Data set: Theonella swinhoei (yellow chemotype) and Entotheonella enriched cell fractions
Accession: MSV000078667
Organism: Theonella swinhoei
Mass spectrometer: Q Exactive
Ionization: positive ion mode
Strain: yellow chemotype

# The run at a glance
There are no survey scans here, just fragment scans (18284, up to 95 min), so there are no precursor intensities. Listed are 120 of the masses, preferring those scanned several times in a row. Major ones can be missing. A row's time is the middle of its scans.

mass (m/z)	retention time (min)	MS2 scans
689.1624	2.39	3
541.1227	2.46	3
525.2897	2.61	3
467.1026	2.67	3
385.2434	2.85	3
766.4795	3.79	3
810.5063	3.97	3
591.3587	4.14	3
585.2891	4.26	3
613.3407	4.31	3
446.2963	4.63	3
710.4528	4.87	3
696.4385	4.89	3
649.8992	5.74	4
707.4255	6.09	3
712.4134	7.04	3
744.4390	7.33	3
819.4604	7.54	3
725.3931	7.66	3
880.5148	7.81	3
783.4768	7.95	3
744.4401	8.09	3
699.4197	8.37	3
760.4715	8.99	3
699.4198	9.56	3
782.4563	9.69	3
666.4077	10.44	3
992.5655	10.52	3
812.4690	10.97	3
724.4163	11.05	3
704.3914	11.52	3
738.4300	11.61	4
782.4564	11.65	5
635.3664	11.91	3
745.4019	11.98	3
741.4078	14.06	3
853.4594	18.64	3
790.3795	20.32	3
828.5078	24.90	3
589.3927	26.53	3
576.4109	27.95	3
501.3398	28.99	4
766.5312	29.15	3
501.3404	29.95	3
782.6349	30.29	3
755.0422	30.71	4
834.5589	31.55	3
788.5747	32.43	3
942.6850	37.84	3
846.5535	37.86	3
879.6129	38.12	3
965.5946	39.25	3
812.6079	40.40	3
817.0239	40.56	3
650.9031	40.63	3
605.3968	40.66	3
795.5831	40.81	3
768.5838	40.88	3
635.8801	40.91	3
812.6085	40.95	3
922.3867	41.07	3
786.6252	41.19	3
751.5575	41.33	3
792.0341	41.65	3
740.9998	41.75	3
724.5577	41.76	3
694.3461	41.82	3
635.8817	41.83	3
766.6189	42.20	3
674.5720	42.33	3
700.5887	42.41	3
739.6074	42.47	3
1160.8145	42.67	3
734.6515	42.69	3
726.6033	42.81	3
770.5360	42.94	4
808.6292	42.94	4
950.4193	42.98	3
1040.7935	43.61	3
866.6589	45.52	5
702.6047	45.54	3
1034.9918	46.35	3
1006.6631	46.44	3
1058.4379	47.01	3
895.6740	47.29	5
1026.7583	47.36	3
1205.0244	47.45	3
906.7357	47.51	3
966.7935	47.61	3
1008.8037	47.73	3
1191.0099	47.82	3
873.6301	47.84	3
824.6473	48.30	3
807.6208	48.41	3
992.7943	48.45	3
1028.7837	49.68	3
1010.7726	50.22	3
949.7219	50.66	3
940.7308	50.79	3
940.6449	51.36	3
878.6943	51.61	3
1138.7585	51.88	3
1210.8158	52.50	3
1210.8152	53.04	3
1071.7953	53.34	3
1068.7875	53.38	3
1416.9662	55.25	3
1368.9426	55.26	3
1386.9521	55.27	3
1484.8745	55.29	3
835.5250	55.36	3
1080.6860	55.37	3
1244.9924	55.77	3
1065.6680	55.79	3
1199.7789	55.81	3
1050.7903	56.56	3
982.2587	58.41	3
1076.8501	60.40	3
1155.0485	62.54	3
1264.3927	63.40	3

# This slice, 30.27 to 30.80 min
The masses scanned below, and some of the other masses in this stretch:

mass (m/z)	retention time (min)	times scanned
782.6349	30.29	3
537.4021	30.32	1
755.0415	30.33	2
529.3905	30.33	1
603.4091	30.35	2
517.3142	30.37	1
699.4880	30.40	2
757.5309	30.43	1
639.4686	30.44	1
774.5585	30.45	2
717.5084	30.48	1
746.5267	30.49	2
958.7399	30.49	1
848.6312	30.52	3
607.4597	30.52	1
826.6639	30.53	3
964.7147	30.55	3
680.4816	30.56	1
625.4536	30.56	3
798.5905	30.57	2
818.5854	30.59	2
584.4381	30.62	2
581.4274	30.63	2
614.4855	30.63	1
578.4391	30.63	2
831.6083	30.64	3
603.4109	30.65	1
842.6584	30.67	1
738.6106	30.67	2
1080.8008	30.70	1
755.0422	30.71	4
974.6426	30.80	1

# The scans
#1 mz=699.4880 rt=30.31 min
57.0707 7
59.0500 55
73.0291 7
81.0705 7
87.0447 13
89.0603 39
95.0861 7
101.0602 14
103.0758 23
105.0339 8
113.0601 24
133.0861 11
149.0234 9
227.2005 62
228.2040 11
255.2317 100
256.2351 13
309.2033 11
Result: Small ions: 89.0603 C4H9O2+, 87.0447 C4H7O2+, 81.0705 C6H9+, 73.0291 C3H5O2+, 59.0500 C3H7O+, 57.0707 C4H9+. Formula candidates: C35H71O13+, score 0.28. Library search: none.

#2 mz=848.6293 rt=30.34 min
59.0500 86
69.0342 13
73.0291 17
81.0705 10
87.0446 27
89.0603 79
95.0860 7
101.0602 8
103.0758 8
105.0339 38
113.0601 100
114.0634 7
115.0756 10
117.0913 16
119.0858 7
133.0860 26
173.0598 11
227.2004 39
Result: Small ions: 89.0603 C4H9O2+, 87.0446 C4H7O2+, 81.0705 C6H9+, 73.0291 C3H5O2+, 59.0500 C3H7O+. No confident formula. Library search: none.

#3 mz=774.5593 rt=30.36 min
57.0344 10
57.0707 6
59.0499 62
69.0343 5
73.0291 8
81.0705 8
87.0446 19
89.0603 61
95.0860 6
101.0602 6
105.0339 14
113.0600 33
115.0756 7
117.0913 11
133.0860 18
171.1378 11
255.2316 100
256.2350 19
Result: Ion C38H80NO14+, likely [M+NH4]+ of C38H76O14; structure open. (p = 0.94).
Assigned peaks:
255.2316: C16H31O2+
171.1378: C10H19O2+
117.0913: C6H13O2+
115.0756: C6H11O2+
113.0600: C6H9O2+
105.0339: C7H5O+
101.0602: C5H9O2+
95.0860: C7H11+
89.0603: C4H9O2+
87.0446: C4H7O2+
81.0705: C6H9+
73.0291: C3H5O2+
69.0343: C4H5O+
59.0499: C3H7O+
57.0707: C4H9+
57.0344: C3H5O+
Chance of each structure for C38H76O14 [M+NH4]+:
CCCCCCCCCCCCCC(=O)OCCOCCOCCOCCOCCOCCOCCOCCOCCOCCOCCOCCO, p=0.46
not listed, p=0.54

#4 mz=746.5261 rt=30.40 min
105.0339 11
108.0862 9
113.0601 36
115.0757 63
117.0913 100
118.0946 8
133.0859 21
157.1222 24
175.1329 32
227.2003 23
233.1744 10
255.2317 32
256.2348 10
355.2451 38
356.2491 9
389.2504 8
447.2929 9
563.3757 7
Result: Formula candidates: C40H77NO9P+, score 0.09; C43H72NO9+, score 0.08. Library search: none.

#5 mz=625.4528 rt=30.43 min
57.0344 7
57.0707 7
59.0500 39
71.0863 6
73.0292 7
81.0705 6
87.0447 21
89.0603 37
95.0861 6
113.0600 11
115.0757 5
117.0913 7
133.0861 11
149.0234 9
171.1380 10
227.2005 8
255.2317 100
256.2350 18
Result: Ion formula C32H65O11+; adduct and structure open. This ion alone may not settle the call. (p = 0.96).
Assigned peaks:
255.2317: C16H31O2+
227.2005: C14H27O2+
171.1380: C10H19O2+
117.0913: C6H13O2+
115.0757: C6H11O2+
113.0600: C6H9O2+
95.0861: C7H11+
89.0603: C4H9O2+
87.0447: C4H7O2+
81.0705: C6H9+
73.0292: C3H5O2+
71.0863: C5H11+
59.0500: C3H7O+
57.0707: C4H9+
57.0344: C3H5O+

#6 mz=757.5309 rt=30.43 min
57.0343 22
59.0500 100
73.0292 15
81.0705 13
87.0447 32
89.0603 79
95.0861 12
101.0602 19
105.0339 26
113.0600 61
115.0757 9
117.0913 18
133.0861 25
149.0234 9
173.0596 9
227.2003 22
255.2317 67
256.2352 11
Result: Tentative composition C38H77O14+. This ion alone may not settle the call. (p = 0.80).
Assigned peaks:
255.2317: C16H31O2+
227.2003: C14H27O2+
117.0913: C6H13O2+
115.0757: C6H11O2+
113.0600: C6H9O2+
105.0339: C7H5O+
101.0602: C5H9O2+
95.0861: C7H11+
89.0603: C4H9O2+
87.0447: C4H7O2+
81.0705: C6H9+
73.0292: C3H5O2+
59.0500: C3H7O+
57.0343: C3H5O+

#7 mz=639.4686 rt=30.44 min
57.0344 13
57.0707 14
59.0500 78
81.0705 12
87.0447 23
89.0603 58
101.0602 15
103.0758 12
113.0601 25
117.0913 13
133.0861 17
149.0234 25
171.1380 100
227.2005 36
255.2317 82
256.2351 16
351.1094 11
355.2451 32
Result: Small ions: 89.0603 C4H9O2+, 87.0447 C4H7O2+, 81.0705 C6H9+, 59.0500 C3H7O+, 57.0707 C4H9+, 57.0344 C3H5O+. Formula candidates: C33H67O11+, score 0.46. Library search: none.

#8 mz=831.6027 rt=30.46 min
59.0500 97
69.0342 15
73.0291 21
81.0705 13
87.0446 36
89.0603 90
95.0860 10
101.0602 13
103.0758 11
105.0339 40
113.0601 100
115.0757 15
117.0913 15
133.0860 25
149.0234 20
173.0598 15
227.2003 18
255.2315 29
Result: Small ions: 89.0603 C4H9O2+, 87.0446 C4H7O2+, 81.0705 C6H9+, 73.0291 C3H5O2+, 59.0500 C3H7O+. No confident formula. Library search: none.

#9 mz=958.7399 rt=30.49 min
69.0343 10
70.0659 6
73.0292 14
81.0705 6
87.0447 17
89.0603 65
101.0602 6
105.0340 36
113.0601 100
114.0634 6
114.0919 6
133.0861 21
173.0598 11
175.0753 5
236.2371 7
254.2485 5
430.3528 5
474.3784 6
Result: Small ions: 89.0603 C4H9O2+, 87.0447 C4H7O2+, 81.0705 C6H9+, 73.0292 C3H5O2+, 70.0659 C4H8N+. No confident formula. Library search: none.

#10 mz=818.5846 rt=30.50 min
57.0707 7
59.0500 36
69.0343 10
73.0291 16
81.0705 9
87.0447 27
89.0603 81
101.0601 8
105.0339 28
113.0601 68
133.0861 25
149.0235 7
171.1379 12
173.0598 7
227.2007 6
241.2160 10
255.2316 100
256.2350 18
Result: Tentative composition C40H84NO15+. (p = 0.56).
Assigned peaks:
255.2316: C16H31O2+
241.2160: C15H29O2+
227.2007: C14H27O2+
171.1379: C10H19O2+
113.0601: C6H9O2+
105.0339: C7H5O+
101.0601: C5H9O2+
89.0603: C4H9O2+
87.0447: C4H7O2+
81.0705: C6H9+
73.0291: C3H5O2+
69.0343: C4H5O+
59.0500: C3H7O+
57.0707: C4H9+
Chance of each structure for C40H80O15 [M+NH4]+:
CCCCCCCCCCCCCC(=O)OCCOCCOCCOCCOCCOCCOCCOCCOCCOCCOCCOCCOCCO, p=0.28
not listed, p=0.72

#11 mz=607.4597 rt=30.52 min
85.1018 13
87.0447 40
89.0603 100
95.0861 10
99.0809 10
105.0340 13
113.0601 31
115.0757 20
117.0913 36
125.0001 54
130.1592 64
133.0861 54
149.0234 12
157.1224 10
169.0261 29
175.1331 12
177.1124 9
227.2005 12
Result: Small ions: 130.1592 C8H20N+, 89.0603 C4H9O2+, 87.0447 C4H7O2+, 85.1018 C6H13+. No confident formula. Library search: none.

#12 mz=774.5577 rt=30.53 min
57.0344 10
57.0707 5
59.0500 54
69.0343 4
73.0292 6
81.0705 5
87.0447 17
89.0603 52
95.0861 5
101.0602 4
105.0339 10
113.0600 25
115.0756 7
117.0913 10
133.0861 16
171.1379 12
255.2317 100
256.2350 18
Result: Ion C38H80NO14+, likely [M+NH4]+ of C38H76O14; structure open. (p = 0.94).
Assigned peaks:
255.2317: C16H31O2+
171.1379: C10H19O2+
117.0913: C6H13O2+
115.0756: C6H11O2+
113.0600: C6H9O2+
105.0339: C7H5O+
95.0861: C7H11+
89.0603: C4H9O2+
87.0447: C4H7O2+
81.0705: C6H9+
73.0292: C3H5O2+
59.0500: C3H7O+
57.0707: C4H9+
57.0344: C3H5O+
Chance of each structure for C38H76O14 [M+NH4]+:
CCCCCCCCCCCCCC(=O)OCCOCCOCCOCCOCCOCCOCCOCCOCCOCCOCCOCCO, p=0.46
not listed, p=0.54

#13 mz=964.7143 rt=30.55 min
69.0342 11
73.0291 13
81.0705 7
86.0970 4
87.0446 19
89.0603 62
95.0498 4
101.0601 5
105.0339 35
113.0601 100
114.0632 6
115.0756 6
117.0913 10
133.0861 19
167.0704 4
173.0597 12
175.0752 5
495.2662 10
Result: Small ions: 89.0603 C4H9O2+, 87.0446 C4H7O2+, 81.0705 C6H9+, 73.0291 C3H5O2+. No confident formula. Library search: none.

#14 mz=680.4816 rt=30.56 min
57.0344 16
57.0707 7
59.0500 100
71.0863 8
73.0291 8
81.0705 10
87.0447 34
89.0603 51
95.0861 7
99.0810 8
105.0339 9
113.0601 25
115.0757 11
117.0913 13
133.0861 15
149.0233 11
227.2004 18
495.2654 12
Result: Small ions: 89.0603 C4H9O2+, 87.0447 C4H7O2+, 81.0705 C6H9+, 73.0291 C3H5O2+, 71.0863 C5H11+, 59.0500 C3H7O+, 57.0707 C4H9+, 57.0344 C3H5O+. No confident formula. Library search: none.

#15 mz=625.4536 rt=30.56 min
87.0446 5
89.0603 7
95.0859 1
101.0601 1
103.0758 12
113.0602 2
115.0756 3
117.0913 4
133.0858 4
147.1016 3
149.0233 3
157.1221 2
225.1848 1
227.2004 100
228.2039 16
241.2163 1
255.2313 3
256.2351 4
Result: Ion formula C32H65O11+; adduct and structure open. This ion alone may not settle the call. (p = 0.96).
Assigned peaks:
227.2004: C14H27O2+
103.0758: C5H11O2+
89.0603: C4H9O2+
87.0446: C4H7O2+

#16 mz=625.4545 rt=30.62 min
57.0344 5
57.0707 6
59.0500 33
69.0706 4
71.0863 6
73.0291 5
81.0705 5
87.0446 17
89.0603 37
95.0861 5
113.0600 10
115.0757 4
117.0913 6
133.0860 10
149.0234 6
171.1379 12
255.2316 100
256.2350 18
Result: Ion formula C32H65O11+; adduct and structure open. This ion alone may not settle the call. (p = 0.96).
Assigned peaks:
255.2316: C16H31O2+
171.1379: C10H19O2+
117.0913: C6H13O2+
115.0757: C6H11O2+
113.0600: C6H9O2+
95.0861: C7H11+
89.0603: C4H9O2+
87.0446: C4H7O2+
81.0705: C6H9+
73.0291: C3H5O2+
71.0863: C5H11+
69.0706: C5H9+
59.0500: C3H7O+
57.0707: C4H9+
57.0344: C3H5O+

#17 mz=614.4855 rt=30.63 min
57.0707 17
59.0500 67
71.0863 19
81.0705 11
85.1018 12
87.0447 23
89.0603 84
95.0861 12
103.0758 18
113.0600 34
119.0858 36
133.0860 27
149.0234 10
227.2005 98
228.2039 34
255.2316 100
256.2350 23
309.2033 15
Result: Ion C31H68NO10+, likely [M+NH4]+ of C31H64O10; structure open. (p = 0.74). Class: Organooxygen compounds.
Assigned peaks:
255.2316: C16H31O2+
227.2005: C14H27O2+
119.0858: C9H11+
113.0600: C6H9O2+
103.0758: C5H11O2+
95.0861: C7H11+
89.0603: C4H9O2+
87.0447: C4H7O2+
85.1018: C6H13+
81.0705: C6H9+
71.0863: C5H11+
59.0500: C3H7O+
57.0707: C4H9+
Chance of each structure for C31H64O10 [M+NH4]+:
CCCCCCCCCCCCCOCCOCCOCCOCCOCCOCCOCCOCCOCCO, p=0.38
CCCCCCCOCCOCCOCCOCCOCCOCCOCCOCCOCCOCCCCCC, p=0.04
CCCCCCCCOCCOCCOCCOCCOCCOCCOCCOCCOCCOCCCCC, p=0.03
CC(C)CCCCCCCCCCOCCOCCOCCOCCOCCOCCOCCOCCOCCO, p=0.03
not listed, p=0.52

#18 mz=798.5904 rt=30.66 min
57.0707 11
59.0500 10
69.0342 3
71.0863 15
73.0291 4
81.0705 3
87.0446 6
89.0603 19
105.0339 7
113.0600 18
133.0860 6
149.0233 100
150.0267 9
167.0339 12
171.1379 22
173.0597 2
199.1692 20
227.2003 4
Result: Small ions: 89.0603 C4H9O2+, 87.0446 C4H7O2+, 71.0863 C5H11+, 59.0500 C3H7O+, 57.0707 C4H9+. No confident formula. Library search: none.

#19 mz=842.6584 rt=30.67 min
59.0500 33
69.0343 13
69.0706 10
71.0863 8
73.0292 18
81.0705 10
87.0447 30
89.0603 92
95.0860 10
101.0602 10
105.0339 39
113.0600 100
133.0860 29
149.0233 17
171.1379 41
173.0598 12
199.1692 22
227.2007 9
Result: Small ions: 89.0603 C4H9O2+, 87.0447 C4H7O2+, 81.0705 C6H9+, 73.0292 C3H5O2+, 71.0863 C5H11+, 69.0706 C5H9+, 59.0500 C3H7O+. No confident formula. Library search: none.

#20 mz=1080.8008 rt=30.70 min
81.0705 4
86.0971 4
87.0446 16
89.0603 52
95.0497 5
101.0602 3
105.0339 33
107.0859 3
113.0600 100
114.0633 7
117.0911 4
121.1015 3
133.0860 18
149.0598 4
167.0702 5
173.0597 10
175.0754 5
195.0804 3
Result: Small ions: 89.0603 C4H9O2+, 87.0446 C4H7O2+. No confident formula. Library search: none.

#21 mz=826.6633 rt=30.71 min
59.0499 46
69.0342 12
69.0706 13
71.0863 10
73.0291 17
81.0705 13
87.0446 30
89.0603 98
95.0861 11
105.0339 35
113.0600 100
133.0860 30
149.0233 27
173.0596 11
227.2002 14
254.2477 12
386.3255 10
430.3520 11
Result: Small ions: 89.0603 C4H9O2+, 87.0446 C4H7O2+, 73.0291 C3H5O2+, 71.0863 C5H11+, 69.0706 C5H9+, 59.0499 C3H7O+. No confident formula. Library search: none.

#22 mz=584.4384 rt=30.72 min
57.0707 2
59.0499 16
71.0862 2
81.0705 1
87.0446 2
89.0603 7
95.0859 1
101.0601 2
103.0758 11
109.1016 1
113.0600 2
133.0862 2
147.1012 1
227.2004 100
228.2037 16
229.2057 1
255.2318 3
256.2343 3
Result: Likely CCCCCCCCCCCC(=O)OCCOCCOCCOCCOCCOCCOCCOCCOC or a close isomer (C29H58O10, [M+NH4]+). (p = 0.73). Class: Fatty Acyls.
Assigned peaks:
227.2004: C14H27O2+
103.0758: C5H11O2+
89.0603: C4H9O2+
59.0499: C3H7O+

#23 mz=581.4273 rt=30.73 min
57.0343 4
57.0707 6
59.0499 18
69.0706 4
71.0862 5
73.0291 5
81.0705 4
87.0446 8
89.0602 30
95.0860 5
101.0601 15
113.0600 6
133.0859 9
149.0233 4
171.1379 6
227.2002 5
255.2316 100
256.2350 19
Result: Small ions: 89.0602 C4H9O2+, 87.0446 C4H7O2+, 73.0291 C3H5O2+, 59.0499 C3H7O+, 57.0707 C4H9+. Formula candidates: C30H61O10+, score 0.46; C31H57N4O6+, score 0.09; C29H62N2O7P+, score 0.08. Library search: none.

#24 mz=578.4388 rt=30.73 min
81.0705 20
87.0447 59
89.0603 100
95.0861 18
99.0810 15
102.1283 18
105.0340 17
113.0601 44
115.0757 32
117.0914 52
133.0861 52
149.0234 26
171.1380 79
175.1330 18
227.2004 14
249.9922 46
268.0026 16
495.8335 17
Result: Small ions: 102.1283 C6H16N+, 89.0603 C4H9O2+, 87.0447 C4H7O2+, 81.0705 C6H9+. No confident formula. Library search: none.

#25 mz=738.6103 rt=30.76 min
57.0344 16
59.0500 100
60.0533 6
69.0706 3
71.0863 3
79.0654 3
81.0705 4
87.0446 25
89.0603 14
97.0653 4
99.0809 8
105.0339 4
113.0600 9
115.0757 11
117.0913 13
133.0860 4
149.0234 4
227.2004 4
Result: Formula candidates: C40H84NO10+, score 0.52; C47H80NO5+, score 0.22. Top candidate: [M+H]+ of C40H83NO10. Assuming C40H84NO10+: fragments: 227.2004 C14H27O2+, 117.0913 C6H13O2+, 115.0757 C6H11O2+, 113.0600 C6H9O2+, 99.0809 C6H11O+, 97.0653 C6H9O+, 87.0446 C4H7O2+, 59.0500 C3H7O+, 57.0344 C3H5O+. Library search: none.

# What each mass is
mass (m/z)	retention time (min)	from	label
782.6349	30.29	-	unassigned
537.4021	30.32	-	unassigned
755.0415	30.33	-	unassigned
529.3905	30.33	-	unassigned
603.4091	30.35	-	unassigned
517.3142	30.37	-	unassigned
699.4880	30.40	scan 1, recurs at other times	unassigned (perhaps background, or a peak's tail)
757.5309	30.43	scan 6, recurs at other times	tentatively C38H77O14+ (perhaps background, or a peak's tail)
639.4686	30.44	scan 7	unassigned
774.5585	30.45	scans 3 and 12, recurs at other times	probably C38H76O14 [M+NH4]+ (perhaps background, or a peak's tail)
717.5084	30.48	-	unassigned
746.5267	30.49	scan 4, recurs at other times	unassigned (perhaps background, or a peak's tail)
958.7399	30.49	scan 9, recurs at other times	unassigned (perhaps background, or a peak's tail)
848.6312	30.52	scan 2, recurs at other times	unassigned (perhaps background, or a peak's tail)
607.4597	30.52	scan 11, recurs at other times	unassigned (perhaps background, or a peak's tail)
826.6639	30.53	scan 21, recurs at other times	unassigned (perhaps background, or a peak's tail)
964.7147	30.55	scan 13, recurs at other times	unassigned (perhaps background, or a peak's tail)
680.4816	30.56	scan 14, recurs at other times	unassigned (perhaps background, or a peak's tail)
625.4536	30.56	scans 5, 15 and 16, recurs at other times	probably C32H65O11+ (perhaps background, or a peak's tail)
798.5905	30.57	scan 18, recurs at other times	unassigned (perhaps background, or a peak's tail)
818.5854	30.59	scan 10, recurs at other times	tentatively C40H84NO15+ (perhaps background, or a peak's tail)
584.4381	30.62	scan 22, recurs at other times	likely CCCCCCCCCCCC(=O)OCCOCCOCCOCCOCCOCCOCCOCCOC or an isomer, C29H58O10 [M+NH4]+, usually a lab contaminant (perhaps background, or a peak's tail)
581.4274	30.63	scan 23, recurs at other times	unassigned (perhaps background, or a peak's tail)
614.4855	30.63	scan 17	probably C31H64O10 [M+NH4]+
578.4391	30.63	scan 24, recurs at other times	unassigned (perhaps background, or a peak's tail)
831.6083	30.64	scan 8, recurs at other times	unassigned (perhaps background, or a peak's tail)
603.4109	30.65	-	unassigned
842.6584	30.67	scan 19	unassigned
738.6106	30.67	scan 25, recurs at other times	unassigned (perhaps background, or a peak's tail)
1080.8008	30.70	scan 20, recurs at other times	unassigned (perhaps background, or a peak's tail)
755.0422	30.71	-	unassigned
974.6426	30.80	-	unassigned